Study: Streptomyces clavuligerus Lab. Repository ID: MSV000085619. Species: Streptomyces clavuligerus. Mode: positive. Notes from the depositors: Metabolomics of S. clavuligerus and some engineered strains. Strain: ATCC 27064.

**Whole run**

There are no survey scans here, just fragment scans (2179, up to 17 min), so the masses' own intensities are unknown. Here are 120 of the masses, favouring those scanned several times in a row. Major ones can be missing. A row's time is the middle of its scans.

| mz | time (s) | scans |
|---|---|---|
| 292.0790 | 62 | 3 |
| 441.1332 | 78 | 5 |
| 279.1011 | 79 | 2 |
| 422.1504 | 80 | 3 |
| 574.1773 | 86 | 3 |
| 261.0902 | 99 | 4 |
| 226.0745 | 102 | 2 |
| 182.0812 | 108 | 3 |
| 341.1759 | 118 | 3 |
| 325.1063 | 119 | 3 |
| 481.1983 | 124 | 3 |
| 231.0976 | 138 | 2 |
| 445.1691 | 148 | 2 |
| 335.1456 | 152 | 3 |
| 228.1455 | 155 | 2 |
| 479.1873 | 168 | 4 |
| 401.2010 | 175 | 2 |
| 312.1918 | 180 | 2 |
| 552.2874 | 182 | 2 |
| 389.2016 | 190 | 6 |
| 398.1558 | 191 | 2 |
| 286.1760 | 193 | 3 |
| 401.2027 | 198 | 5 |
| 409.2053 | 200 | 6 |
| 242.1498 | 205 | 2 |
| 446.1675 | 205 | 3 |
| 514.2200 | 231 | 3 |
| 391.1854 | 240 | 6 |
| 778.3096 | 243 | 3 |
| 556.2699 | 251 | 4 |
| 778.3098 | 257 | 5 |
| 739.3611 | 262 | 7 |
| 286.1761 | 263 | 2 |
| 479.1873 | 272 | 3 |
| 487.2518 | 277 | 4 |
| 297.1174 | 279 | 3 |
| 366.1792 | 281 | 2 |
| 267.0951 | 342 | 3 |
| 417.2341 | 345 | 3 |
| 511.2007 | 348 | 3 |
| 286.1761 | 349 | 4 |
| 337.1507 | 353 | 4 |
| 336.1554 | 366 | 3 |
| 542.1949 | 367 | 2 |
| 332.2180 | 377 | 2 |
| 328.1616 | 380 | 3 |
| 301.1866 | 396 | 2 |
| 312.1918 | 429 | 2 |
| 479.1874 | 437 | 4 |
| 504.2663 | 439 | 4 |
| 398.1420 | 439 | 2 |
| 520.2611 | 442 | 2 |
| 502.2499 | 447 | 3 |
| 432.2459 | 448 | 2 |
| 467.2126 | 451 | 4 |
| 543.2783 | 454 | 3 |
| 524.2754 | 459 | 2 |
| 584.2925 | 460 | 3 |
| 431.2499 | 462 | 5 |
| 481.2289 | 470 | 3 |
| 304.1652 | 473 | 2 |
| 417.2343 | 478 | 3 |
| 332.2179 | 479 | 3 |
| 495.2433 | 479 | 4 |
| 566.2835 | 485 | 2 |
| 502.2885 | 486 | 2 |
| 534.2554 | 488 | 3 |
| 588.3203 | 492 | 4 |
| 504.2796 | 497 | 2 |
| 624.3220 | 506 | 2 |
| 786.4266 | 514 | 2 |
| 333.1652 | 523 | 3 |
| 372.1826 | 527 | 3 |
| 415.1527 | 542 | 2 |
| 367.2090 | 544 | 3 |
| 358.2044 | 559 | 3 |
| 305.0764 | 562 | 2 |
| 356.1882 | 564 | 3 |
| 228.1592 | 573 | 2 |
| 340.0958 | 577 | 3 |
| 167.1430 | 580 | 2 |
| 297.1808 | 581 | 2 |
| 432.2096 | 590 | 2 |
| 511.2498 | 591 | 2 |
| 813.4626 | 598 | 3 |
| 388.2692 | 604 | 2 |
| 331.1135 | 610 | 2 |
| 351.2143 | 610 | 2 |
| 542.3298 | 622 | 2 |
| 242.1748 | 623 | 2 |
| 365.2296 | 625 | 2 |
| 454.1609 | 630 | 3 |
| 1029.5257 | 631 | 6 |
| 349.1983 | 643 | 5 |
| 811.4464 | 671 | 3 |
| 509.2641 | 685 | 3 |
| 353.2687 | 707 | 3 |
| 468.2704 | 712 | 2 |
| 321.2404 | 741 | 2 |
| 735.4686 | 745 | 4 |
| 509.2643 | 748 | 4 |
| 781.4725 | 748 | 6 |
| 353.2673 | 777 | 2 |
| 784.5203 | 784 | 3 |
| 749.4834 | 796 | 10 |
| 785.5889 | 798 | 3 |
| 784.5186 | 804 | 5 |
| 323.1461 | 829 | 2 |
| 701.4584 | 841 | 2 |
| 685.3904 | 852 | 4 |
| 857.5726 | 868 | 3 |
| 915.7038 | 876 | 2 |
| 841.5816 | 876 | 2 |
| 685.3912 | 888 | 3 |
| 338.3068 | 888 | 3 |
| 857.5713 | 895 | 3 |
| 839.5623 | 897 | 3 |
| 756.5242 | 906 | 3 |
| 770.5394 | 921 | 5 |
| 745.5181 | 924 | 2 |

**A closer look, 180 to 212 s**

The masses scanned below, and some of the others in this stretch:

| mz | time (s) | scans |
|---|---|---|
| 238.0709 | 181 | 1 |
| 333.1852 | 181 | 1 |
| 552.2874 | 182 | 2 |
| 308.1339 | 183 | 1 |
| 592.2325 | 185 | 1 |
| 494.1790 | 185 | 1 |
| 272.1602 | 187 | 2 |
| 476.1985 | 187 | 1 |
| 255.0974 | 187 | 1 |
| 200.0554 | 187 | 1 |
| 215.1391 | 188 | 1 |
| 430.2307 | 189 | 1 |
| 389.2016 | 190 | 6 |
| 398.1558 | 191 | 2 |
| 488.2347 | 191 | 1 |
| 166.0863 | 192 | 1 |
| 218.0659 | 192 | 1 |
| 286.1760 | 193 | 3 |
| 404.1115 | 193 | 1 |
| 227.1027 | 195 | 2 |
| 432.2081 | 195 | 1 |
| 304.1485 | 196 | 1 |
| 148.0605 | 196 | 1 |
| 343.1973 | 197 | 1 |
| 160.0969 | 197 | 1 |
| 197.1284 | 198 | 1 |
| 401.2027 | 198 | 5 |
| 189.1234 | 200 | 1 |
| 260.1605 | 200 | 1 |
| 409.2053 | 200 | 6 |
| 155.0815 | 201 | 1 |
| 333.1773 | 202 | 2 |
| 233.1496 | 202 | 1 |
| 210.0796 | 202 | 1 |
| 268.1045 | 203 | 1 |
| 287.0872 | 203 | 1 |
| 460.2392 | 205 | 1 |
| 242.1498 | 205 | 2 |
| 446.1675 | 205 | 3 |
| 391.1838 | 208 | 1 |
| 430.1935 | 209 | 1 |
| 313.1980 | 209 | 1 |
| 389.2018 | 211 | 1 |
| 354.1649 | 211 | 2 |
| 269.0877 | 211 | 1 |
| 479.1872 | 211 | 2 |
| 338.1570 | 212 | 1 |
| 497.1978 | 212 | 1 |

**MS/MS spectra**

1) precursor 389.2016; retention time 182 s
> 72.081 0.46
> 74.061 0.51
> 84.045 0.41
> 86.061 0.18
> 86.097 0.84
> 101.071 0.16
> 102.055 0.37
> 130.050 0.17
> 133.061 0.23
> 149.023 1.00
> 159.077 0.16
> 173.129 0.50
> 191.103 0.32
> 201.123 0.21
Small ions: 173.129 C8H17N2O2+, 159.077 C6H11N2O3+, 130.050 C5H8NO3+, 102.055 C4H8NO2+, 101.071 C4H9N2O+, 86.097 C5H12N+, 86.061 C4H8NO+, 84.045 C4H6NO+, 74.061 C3H8NO+, 72.081 C4H10N+. Commonly read as 86.097 (leucine or isoleucine immonium), 84.045 (glutamate or glutamine fragment), though other structures fit. No confident formula. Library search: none.

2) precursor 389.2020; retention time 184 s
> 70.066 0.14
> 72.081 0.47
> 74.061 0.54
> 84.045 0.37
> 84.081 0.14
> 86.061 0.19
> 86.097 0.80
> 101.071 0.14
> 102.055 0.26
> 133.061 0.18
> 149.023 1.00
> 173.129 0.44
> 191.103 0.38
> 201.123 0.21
Small ions: 173.129 C8H17N2O2+, 102.055 C4H8NO2+, 101.071 C4H9N2O+, 86.097 C5H12N+, 86.061 C4H8NO+, 84.081 C5H10N+, 84.045 C4H6NO+, 74.061 C3H8NO+, 72.081 C4H10N+. Commonly read as 86.097 (leucine or isoleucine immonium), 84.045 (glutamate or glutamine fragment), though other structures fit. No confident formula. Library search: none.

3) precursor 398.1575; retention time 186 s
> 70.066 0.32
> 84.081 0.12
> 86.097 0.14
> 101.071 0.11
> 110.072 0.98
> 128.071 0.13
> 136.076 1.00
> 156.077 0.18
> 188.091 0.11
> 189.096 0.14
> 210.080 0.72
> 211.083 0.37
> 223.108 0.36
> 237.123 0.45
[M+H]+ of C17H23N3O8; a weak lead is Tyr-Ser-Glu, NC(Cc1ccc(O)cc1)C(=O)NC(CO)C(=O)NC(CCC(=O)O)C(=O)O or something close to it. Estimated probability 0.50. Class: Polypeptides.
Peak formulas, by exact mass: 70.066 C4H8N+ | 84.081 C5H10N+ | 86.097 C5H12N+ | 101.071 C4H9N2O+ | 110.072 C5H8N3+ | 128.071 C6H10NO2+ | 136.076 C8H10NO+ | 156.077 C6H10N3O2+ | 188.091 C8H14NO4+ | 210.080 C13H10N2O+• | 223.108 C11H15N2O3+ | 237.123 C12H17N2O3+

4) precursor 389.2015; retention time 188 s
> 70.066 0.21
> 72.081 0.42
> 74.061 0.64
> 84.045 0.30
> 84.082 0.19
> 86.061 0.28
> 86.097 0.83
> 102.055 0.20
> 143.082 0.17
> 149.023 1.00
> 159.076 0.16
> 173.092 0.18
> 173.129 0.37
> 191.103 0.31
Small ions: 173.129 C8H17N2O2+, 173.092 C7H13N2O3+, 159.076 C6H11N2O3+, 143.082 C6H11N2O2+, 102.055 C4H8NO2+, 86.097 C5H12N+, 86.061 C4H8NO+, 84.045 C4H6NO+, 72.081 C4H10N+, 70.066 C4H8N+. Commonly read as 86.097 (leucine or isoleucine immonium), 84.045 (glutamate or glutamine fragment), 70.066 (proline immonium), though other structures fit. No confident formula. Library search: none.

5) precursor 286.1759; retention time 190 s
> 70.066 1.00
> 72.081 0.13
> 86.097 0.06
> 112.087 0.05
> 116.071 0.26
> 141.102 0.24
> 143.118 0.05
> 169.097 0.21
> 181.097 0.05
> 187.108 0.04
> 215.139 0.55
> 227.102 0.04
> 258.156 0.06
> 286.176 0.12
[M+H]+ of C13H23N3O4; a weak lead is Ala-Pro-Val, CC(N)C(=O)N1CCCC1C(=O)NC(C(=O)O)C(C)C or something close to it. Estimated probability 0.63.
Peak formulas, by exact mass: 70.066 C4H8N+ | 72.081 C4H10N+ | 86.097 C5H12N+ | 112.087 C5H10N3+ | 116.071 C5H10NO2+ | 141.102 C7H13N2O+ | 143.118 C7H15N2O+ | 169.097 C8H13N2O2+ | 181.097 C9H13N2O2+ | 187.108 C8H15N2O3+ loss of C5H9NO | 215.139 C10H19N2O3+ loss of C3H5NO | 286.176 precursor

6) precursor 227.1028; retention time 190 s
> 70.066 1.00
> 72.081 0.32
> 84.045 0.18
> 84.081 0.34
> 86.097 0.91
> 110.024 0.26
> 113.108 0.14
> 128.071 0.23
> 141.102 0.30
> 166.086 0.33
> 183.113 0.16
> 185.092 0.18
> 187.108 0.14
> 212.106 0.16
Ion C10H15N2O4+, likely [M+H]+ of C10H14N2O4; structure open. Estimated probability 0.82. Class: Carboxylic acids and derivatives.
Peak formulas, by exact mass: 70.066 C4H8N+ | 72.081 C4H10N+ | 84.045 C4H6NO+ | 84.081 C5H10N+ | 86.097 C5H12N+ | 110.024 C5H4NO2+ | 113.108 C6H13N2+ | 128.071 C6H10NO2+ loss of C4H5NO2 | 141.102 C7H13N2O+ loss of C3H2O3 | 166.086 C9H12NO2+ loss of CH3NO2 | 183.113 C9H15N2O2+ loss of CO2 | 185.092 C8H13N2O3+ loss of C2H2O

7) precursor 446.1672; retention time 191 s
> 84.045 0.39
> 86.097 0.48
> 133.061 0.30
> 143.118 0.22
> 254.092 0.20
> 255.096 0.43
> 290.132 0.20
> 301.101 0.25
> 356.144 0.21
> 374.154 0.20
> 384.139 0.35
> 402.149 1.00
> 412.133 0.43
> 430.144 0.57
Small ions: 143.118 C7H15N2O+, 86.097 C5H12N+, 84.045 C4H6NO+. Commonly read as 86.097 (leucine or isoleucine immonium), 84.045 (glutamate or glutamine fragment), though other structures fit. No confident formula. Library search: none.

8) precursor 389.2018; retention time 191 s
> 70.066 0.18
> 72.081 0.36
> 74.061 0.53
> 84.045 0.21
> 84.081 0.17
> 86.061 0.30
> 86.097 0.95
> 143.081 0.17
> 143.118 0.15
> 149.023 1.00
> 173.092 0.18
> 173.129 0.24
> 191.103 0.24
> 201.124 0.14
Small ions: 173.129 C8H17N2O2+, 173.092 C7H13N2O3+, 143.118 C7H15N2O+, 143.081 C6H11N2O2+, 86.097 C5H12N+, 86.061 C4H8NO+, 84.081 C5H10N+, 84.045 C4H6NO+, 70.066 C4H8N+. Commonly read as 86.097 (leucine or isoleucine immonium), 84.081 (lysine or pipecolate immonium), 84.045 (glutamate or glutamine fragment), though other structures fit. No confident formula. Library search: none.

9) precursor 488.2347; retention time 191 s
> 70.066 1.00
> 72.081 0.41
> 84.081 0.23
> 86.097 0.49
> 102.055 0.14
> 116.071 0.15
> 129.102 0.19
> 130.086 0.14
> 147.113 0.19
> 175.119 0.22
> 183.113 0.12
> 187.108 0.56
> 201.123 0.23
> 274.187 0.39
Tentative composition C20H34N5O9+. Estimated probability 0.57.
Peak formulas, by exact mass: 70.066 C4H8N+ | 72.081 C4H10N+ | 84.081 C5H10N+ | 86.097 C5H12N+ | 102.055 C4H8NO2+ | 116.071 C5H10NO2+ | 129.102 C6H13N2O+ | 130.086 C6H12NO2+ | 147.113 C6H15N2O2+ | 175.119 C6H15N4O2+ | 183.113 C9H15N2O2+ | 187.108 C8H15N2O3+ | 201.123 C9H17N2O3+

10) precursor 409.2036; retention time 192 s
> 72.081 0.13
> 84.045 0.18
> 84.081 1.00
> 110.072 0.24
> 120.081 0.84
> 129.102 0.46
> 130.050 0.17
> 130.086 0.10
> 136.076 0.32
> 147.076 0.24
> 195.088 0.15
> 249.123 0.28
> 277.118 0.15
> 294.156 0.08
Small ions: 147.076 C5H11N2O3+, 136.076 C8H10NO+, 130.086 C6H12NO2+, 130.050 C5H8NO3+, 129.102 C6H13N2O+, 120.081 C8H10N+, 110.072 C5H8N3+, 84.081 C5H10N+, 84.045 C4H6NO+. Commonly read as 136.076 (tyrosine immonium), 120.081 (phenylalanine immonium), 110.072 (histidine immonium), though other structures fit. Ranked ion formulas (unconfirmed): C14H29N6O8+ 0.11. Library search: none.

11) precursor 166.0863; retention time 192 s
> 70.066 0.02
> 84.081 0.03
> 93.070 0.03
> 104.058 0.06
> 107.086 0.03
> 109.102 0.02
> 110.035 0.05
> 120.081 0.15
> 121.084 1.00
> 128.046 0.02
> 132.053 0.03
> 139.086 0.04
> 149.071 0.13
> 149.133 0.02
Ion C9H12NO2+, likely [M+H]+ of C9H11NO2; structure open. Much of the strong signal is not assigned to this ion.

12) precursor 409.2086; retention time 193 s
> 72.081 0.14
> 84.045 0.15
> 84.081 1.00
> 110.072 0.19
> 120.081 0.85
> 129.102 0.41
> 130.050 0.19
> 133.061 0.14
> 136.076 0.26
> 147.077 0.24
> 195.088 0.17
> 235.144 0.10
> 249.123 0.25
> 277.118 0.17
Tentative composition C19H29N4O6+. The call may need more than this one scan. Estimated probability 0.52.
Peak formulas, by exact mass: 72.081 C4H10N+ | 84.045 C4H6NO+ | 84.081 C5H10N+ | 110.072 C5H8N3+ | 120.081 C8H10N+ | 129.102 C6H13N2O+ | 130.050 C5H8NO3+ | 133.061 C4H9N2O3+ | 136.076 C8H10NO+ | 147.077 C5H11N2O3+ | 195.088 C8H11N4O2+ | 235.144 C13H19N2O2+ | 249.123 C13H17N2O3+ | 277.118 C14H17N2O4+

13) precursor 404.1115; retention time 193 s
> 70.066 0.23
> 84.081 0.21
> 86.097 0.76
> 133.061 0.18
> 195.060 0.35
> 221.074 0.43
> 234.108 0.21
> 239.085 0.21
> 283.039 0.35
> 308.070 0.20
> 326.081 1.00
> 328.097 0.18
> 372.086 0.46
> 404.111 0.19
Ion C15H22N3O8S+, likely [M+H]+ of C15H21N3O8S; structure open. This scan alone may not settle the call. Estimated probability 0.79.
Peak formulas, by exact mass: 70.066 C4H8N+ | 84.081 C5H10N+ | 86.097 C5H12N+ | 133.061 C4H9N2O3+ | 195.060 C9H11N2OS+ | 221.074 C11H13N2OS+ | 234.108 C8H16N3O5+ | 239.085 C11H15N2O2S+ | 283.039 C11H11N2O5S+ | 308.070 C13H14N3O4S+ | 326.081 C13H16N3O5S+ loss of C2H6O3 | 328.097 C13H18N3O5S+ loss of C2H4O3 | 372.086 C14H18N3O7S+ loss of CH4O | 404.111 precursor
Possible structures for C15H21N3O8S [M+H]+ (probability): COC1(NC(=O)CCCC(N)C(=O)O)C(=O)N2C(C(=O)O)=C(CO)CSC21 (32%) | not listed (68%)

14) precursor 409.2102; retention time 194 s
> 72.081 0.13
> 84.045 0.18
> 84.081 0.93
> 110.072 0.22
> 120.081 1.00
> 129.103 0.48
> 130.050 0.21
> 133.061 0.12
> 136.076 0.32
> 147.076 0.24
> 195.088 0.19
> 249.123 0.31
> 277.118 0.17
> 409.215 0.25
Small ions: 147.076 C5H11N2O3+, 136.076 C8H10NO+, 130.050 C5H8NO3+, 129.103 C6H13N2O+, 120.081 C8H10N+, 110.072 C5H8N3+, 84.081 C5H10N+, 84.045 C4H6NO+. Commonly read as 136.076 (tyrosine immonium), 120.081 (phenylalanine immonium), 110.072 (histidine immonium), though other structures fit. No confident formula. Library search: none.

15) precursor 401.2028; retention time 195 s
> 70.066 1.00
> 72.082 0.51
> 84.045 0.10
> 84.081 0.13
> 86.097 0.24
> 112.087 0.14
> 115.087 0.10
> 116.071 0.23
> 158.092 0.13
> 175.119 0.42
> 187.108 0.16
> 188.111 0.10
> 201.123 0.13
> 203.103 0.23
Tentative composition C17H29N4O7+. Estimated probability 0.54.
Peak formulas, by exact mass: 70.066 C4H8N+ | 72.082 C4H10N+ | 84.045 C4H6NO+ | 84.081 C5H10N+ | 86.097 C5H12N+ | 112.087 C5H10N3+ | 115.087 C5H11N2O+ | 116.071 C5H10NO2+ | 158.092 C6H12N3O2+ | 175.119 C6H15N4O2+ | 187.108 C8H15N2O3+ | 201.123 C9H17N2O3+ | 203.103 C8H15N2O4+

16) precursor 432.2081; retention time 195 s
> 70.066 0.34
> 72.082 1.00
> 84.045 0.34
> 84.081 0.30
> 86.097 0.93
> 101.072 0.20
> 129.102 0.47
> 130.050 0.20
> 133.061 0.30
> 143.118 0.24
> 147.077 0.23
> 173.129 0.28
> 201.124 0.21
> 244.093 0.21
Small ions: 173.129 C8H17N2O2+, 147.077 C5H11N2O3+, 143.118 C7H15N2O+, 130.050 C5H8NO3+, 129.102 C6H13N2O+, 101.072 C4H9N2O+, 86.097 C5H12N+, 84.081 C5H10N+, 84.045 C4H6NO+. Commonly read as 86.097 (leucine or isoleucine immonium), 84.081 (lysine or pipecolate immonium), 84.045 (glutamate or glutamine fragment), though other structures fit. No confident formula. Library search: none.

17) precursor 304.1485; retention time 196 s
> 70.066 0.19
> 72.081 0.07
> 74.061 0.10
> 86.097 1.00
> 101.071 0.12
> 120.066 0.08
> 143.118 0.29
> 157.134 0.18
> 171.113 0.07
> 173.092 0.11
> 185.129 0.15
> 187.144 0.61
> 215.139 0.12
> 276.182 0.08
Small ions: 173.092 C7H13N2O3+, 157.134 C8H17N2O+, 143.118 C7H15N2O+, 120.066 C4H10NO3+, 101.071 C4H9N2O+, 86.097 C5H12N+. Commonly read as 86.097 (leucine or isoleucine immonium), though other structures fit. No confident formula. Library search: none.

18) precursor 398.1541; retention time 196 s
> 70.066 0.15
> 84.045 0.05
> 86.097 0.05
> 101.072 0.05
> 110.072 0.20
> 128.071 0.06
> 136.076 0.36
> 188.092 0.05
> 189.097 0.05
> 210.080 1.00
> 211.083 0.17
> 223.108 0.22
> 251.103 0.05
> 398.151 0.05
[M+H]+ of C17H23N3O8; a weak lead is Tyr-Ser-Glu, NC(Cc1ccc(O)cc1)C(=O)NC(CO)C(=O)NC(CCC(=O)O)C(=O)O or something close to it. Estimated probability 0.50. Class: Polypeptides.
Peak formulas, by exact mass: 70.066 C4H8N+ | 84.045 C4H6NO+ | 86.097 C5H12N+ | 101.072 C4H9N2O+ | 110.072 C5H8N3+ | 128.071 C6H10NO2+ | 136.076 C8H10NO+ | 188.092 C8H14NO4+ | 210.080 C13H10N2O+• | 223.108 C11H15N2O3+ | 251.103 C12H15N2O4+

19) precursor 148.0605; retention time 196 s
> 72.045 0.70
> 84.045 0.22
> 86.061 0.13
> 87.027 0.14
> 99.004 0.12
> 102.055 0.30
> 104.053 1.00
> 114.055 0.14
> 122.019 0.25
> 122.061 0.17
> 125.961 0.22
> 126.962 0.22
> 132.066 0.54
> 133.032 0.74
Tentative composition C5H10NO4+. Much of the strong signal is not assigned to this ion.

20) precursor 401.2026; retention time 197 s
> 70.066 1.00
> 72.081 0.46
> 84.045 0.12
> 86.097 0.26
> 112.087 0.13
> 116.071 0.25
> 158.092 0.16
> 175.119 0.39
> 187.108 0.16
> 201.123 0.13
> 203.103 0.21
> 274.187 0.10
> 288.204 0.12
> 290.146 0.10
Tentative composition C17H29N4O7+. Estimated probability 0.54.
Peak formulas, by exact mass: 70.066 C4H8N+ | 72.081 C4H10N+ | 84.045 C4H6NO+ | 86.097 C5H12N+ | 112.087 C5H10N3+ | 116.071 C5H10NO2+ | 158.092 C6H12N3O2+ | 175.119 C6H15N4O2+ | 187.108 C8H15N2O3+ | 201.123 C9H17N2O3+ | 203.103 C8H15N2O4+

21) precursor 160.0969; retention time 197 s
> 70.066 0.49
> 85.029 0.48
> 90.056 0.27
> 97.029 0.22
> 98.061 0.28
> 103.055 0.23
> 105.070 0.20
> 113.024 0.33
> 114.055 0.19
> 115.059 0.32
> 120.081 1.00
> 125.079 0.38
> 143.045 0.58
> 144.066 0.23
Ion C7H14NO3+, likely [M+H]+ of C7H13NO3; structure open. Much of the strong signal is not assigned to this ion.

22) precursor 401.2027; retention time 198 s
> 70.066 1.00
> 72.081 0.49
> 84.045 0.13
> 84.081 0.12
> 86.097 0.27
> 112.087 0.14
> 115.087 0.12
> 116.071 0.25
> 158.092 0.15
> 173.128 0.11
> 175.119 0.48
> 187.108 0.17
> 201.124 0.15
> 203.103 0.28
Tentative composition C17H29N4O7+. Estimated probability 0.54.
Peak formulas, by exact mass: 70.066 C4H8N+ | 72.081 C4H10N+ | 84.045 C4H6NO+ | 84.081 C5H10N+ | 86.097 C5H12N+ | 112.087 C5H10N3+ | 115.087 C5H11N2O+ | 116.071 C5H10NO2+ | 158.092 C6H12N3O2+ | 173.128 C8H17N2O2+ | 175.119 C6H15N4O2+ | 187.108 C8H15N2O3+ | 201.124 C9H17N2O3+ | 203.103 C8H15N2O4+

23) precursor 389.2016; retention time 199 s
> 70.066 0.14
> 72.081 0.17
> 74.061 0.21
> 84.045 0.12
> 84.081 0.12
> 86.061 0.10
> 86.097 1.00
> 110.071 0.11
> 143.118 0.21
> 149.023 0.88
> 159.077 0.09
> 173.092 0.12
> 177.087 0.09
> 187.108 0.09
Small ions: 173.092 C7H13N2O3+, 159.077 C6H11N2O3+, 143.118 C7H15N2O+, 110.071 C5H8N3+, 86.097 C5H12N+, 84.081 C5H10N+, 84.045 C4H6NO+, 74.061 C3H8NO+, 72.081 C4H10N+. Commonly read as 86.097 (leucine or isoleucine immonium), though other structures fit. No confident formula. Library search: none.

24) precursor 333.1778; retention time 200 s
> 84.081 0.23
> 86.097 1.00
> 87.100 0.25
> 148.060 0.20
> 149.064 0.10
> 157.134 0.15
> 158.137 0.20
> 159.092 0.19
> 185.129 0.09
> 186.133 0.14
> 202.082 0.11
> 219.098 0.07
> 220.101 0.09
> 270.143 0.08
Ion C13H25N4O6+, likely [M+H]+ of C13H24N4O6; structure open. Estimated probability 0.80.
Peak formulas, by exact mass: 84.081 C5H10N+ | 86.097 C5H12N+ | 148.060 C5H10NO4+ | 157.134 C8H17N2O+ | 159.092 C10H11N2+ | 185.129 C9H17N2O2+ | 202.082 C7H12N3O4+ | 219.098 C8H15N2O5+

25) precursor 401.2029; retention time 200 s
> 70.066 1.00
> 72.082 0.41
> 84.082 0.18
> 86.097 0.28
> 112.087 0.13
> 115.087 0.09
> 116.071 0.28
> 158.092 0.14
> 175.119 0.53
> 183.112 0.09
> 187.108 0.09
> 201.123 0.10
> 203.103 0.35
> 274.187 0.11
Tentative composition C17H29N4O7+. Estimated probability 0.54.
Peak formulas, by exact mass: 70.066 C4H8N+ | 72.082 C4H10N+ | 84.082 C5H10N+ | 86.097 C5H12N+ | 112.087 C5H10N3+ | 115.087 C5H11N2O+ | 116.071 C5H10NO2+ | 158.092 C6H12N3O2+ | 175.119 C6H15N4O2+ | 187.108 C8H15N2O3+ | 201.123 C9H17N2O3+ | 203.103 C8H15N2O4+

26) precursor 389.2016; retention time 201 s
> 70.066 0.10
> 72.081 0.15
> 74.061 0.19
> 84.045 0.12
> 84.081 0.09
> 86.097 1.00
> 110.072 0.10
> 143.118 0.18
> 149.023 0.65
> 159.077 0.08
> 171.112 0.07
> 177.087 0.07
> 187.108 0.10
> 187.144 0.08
Small ions: 159.077 C6H11N2O3+, 143.118 C7H15N2O+, 110.072 C5H8N3+, 86.097 C5H12N+, 84.081 C5H10N+, 84.045 C4H6NO+. Commonly read as 86.097 (leucine or isoleucine immonium), though other structures fit. No confident formula. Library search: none.

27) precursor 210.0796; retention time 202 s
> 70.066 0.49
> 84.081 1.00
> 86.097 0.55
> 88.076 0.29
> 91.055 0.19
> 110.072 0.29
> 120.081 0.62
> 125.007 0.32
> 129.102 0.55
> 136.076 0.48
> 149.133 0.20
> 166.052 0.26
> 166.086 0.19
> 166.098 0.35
Tentative composition C7H16NO4S+. The call may need more than this one scan.

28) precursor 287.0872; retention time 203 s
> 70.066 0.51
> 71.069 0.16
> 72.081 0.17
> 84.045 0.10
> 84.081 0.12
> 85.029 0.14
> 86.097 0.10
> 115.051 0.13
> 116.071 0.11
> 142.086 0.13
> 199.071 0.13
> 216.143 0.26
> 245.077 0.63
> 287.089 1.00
Ion C11H15N2O7+, likely [M+H]+ of C11H14N2O7; structure open. Estimated probability 0.75. Class: Carboxylic acids and derivatives.
Peak formulas, by exact mass: 70.066 C4H8N+ | 72.081 C4H10N+ | 84.045 C4H6NO+ | 84.081 C5H10N+ | 85.029 C4H5O2+ | 86.097 C5H12N+ | 115.051 C4H7N2O2+ | 116.071 C5H10NO2+ | 142.086 C7H12NO2+ | 199.071 C8H11N2O4+ loss of C3H4O3 | 245.077 C9H13N2O6+ loss of C2H2O | 287.089 precursor

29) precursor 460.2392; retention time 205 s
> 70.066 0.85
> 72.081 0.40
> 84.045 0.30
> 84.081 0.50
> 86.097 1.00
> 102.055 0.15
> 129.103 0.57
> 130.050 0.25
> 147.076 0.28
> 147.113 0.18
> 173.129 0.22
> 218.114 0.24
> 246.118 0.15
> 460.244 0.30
Ion C19H34N5O8+, likely [M+H]+ of C19H33N5O8; structure open. Estimated probability 0.90.
Peak formulas, by exact mass: 70.066 C4H8N+ | 72.081 C4H10N+ | 84.045 C4H6NO+ | 84.081 C5H10N+ | 86.097 C5H12N+ | 102.055 C4H8NO2+ | 129.103 C6H13N2O+ | 130.050 C5H8NO3+ | 147.076 C5H11N2O3+ | 147.113 C6H15N2O2+ | 173.129 C8H17N2O2+ | 218.114 C8H16N3O4+ | 460.244 precursor

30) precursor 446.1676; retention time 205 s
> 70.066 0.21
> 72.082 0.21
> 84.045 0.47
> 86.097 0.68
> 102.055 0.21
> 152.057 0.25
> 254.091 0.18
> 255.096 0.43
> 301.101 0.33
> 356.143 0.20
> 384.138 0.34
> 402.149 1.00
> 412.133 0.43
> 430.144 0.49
Small ions: 102.055 C4H8NO2+, 86.097 C5H12N+, 84.045 C4H6NO+. Commonly read as 86.097 (leucine or isoleucine immonium), 84.045 (glutamate or glutamine fragment), though other structures fit. No confident formula. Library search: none.

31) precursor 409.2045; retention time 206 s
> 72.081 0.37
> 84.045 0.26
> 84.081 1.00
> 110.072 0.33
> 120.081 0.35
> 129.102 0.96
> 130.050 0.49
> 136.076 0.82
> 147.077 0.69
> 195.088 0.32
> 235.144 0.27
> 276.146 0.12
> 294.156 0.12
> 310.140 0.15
Small ions: 147.077 C5H11N2O3+, 136.076 C8H10NO+, 130.050 C5H8NO3+, 129.102 C6H13N2O+, 120.081 C8H10N+, 110.072 C5H8N3+, 84.081 C5H10N+, 84.045 C4H6NO+. Commonly read as 136.076 (tyrosine immonium), 120.081 (phenylalanine immonium), 110.072 (histidine immonium), though other structures fit. Ranked ion formulas (unconfirmed): C14H29N6O8+ 0.20. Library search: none.

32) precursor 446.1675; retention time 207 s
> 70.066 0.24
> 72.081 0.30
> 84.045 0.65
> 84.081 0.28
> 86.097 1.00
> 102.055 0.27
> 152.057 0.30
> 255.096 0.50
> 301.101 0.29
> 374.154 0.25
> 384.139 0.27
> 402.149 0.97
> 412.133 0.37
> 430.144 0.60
Small ions: 102.055 C4H8NO2+, 86.097 C5H12N+, 84.081 C5H10N+, 84.045 C4H6NO+, 72.081 C4H10N+. Commonly read as 86.097 (leucine or isoleucine immonium), 84.081 (lysine or pipecolate immonium), 84.045 (glutamate or glutamine fragment), though other structures fit. No confident formula. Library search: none.

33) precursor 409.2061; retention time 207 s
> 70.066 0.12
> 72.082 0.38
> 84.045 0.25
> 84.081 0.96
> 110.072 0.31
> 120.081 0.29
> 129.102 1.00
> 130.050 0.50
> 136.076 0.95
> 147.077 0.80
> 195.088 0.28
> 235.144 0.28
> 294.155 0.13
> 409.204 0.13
Small ions: 147.077 C5H11N2O3+, 136.076 C8H10NO+, 130.050 C5H8NO3+, 129.102 C6H13N2O+, 120.081 C8H10N+, 110.072 C5H8N3+, 84.081 C5H10N+, 84.045 C4H6NO+. Commonly read as 136.076 (tyrosine immonium), 120.081 (phenylalanine immonium), 110.072 (histidine immonium), though other structures fit. No confident formula. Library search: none.

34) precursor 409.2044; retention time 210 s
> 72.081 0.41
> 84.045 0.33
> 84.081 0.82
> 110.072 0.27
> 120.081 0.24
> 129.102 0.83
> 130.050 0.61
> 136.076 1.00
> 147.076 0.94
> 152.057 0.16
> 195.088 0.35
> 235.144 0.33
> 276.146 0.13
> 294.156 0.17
Small ions: 147.076 C5H11N2O3+, 136.076 C8H10NO+, 130.050 C5H8NO3+, 129.102 C6H13N2O+, 120.081 C8H10N+, 110.072 C5H8N3+, 84.081 C5H10N+, 84.045 C4H6NO+, 72.081 C4H10N+. Commonly read as 136.076 (tyrosine immonium), 120.081 (phenylalanine immonium), 110.072 (histidine immonium), though other structures fit. Ranked ion formulas (unconfirmed): C14H29N6O8+ 0.20. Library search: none.

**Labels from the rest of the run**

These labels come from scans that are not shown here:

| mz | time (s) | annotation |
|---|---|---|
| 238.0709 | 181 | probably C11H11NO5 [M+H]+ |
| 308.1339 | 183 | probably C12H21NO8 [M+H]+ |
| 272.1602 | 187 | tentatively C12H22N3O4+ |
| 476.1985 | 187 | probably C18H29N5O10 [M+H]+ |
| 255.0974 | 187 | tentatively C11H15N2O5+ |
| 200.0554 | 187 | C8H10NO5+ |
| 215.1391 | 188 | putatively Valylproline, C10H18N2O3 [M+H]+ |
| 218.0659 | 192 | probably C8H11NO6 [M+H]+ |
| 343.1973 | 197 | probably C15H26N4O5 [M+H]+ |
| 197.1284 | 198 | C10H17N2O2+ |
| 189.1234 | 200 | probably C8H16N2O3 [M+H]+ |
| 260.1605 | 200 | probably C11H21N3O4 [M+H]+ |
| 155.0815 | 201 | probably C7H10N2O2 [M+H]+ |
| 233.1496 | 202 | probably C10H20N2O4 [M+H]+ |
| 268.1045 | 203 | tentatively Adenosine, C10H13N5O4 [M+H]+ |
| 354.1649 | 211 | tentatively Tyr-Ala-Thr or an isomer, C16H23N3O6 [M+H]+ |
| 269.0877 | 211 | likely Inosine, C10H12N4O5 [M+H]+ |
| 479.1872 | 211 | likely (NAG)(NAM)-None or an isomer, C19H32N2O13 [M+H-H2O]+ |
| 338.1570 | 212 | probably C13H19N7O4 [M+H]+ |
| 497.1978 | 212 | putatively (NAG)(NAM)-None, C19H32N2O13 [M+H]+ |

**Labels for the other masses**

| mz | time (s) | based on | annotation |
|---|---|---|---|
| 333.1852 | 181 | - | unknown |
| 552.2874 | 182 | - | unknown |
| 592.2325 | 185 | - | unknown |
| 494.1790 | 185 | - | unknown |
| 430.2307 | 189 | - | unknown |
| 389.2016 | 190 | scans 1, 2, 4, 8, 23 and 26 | unknown |
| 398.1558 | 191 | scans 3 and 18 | tentatively Tyr-Ser-Glu or an isomer, C17H23N3O8 [M+H]+ |
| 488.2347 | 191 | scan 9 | tentatively C20H34N5O9+ |
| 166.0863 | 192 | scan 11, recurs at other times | probably C9H11NO2 [M+H]+ (the spectrum may be mixed) (perhaps background, or a peak's tail) |
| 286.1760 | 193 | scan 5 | tentatively Ala-Pro-Val or an isomer, C13H23N3O4 [M+H]+ |
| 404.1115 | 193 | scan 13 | probably C15H21N3O8S [M+H]+ |
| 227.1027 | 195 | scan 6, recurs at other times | probably C10H14N2O4 [M+H]+ (perhaps background, or a peak's tail) |
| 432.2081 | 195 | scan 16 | unknown |
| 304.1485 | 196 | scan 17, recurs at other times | unknown (perhaps background, or a peak's tail) |
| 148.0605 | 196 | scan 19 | tentatively C5H10NO4+ (the spectrum may be mixed) |
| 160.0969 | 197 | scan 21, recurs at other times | probably C7H13NO3 [M+H]+ (the spectrum may be mixed) (perhaps background, or a peak's tail) |
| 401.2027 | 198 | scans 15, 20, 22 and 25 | tentatively C17H29N4O7+ |
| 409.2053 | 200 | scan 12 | tentatively C19H29N4O6+ |
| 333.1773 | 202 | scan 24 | probably C13H24N4O6 [M+H]+ |
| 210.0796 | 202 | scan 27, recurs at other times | tentatively C7H16NO4S+ (perhaps background, or a peak's tail) |
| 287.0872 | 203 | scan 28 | probably C11H14N2O7 [M+H]+ |
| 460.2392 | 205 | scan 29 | probably C19H33N5O8 [M+H]+ |
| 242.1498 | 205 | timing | probably [M+H-H2O]+ of the molecule that gives 260.1605 (C11H21N3O4) |
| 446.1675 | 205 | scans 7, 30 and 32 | unknown |
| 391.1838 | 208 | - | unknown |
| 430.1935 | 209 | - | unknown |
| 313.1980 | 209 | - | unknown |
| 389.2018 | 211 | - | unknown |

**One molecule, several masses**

- At 200 s, 2 masses probably come from one molecule, C11H21N3O4: 260.1605 [M+H]+ and 242.1498 [M+H-H2O]+.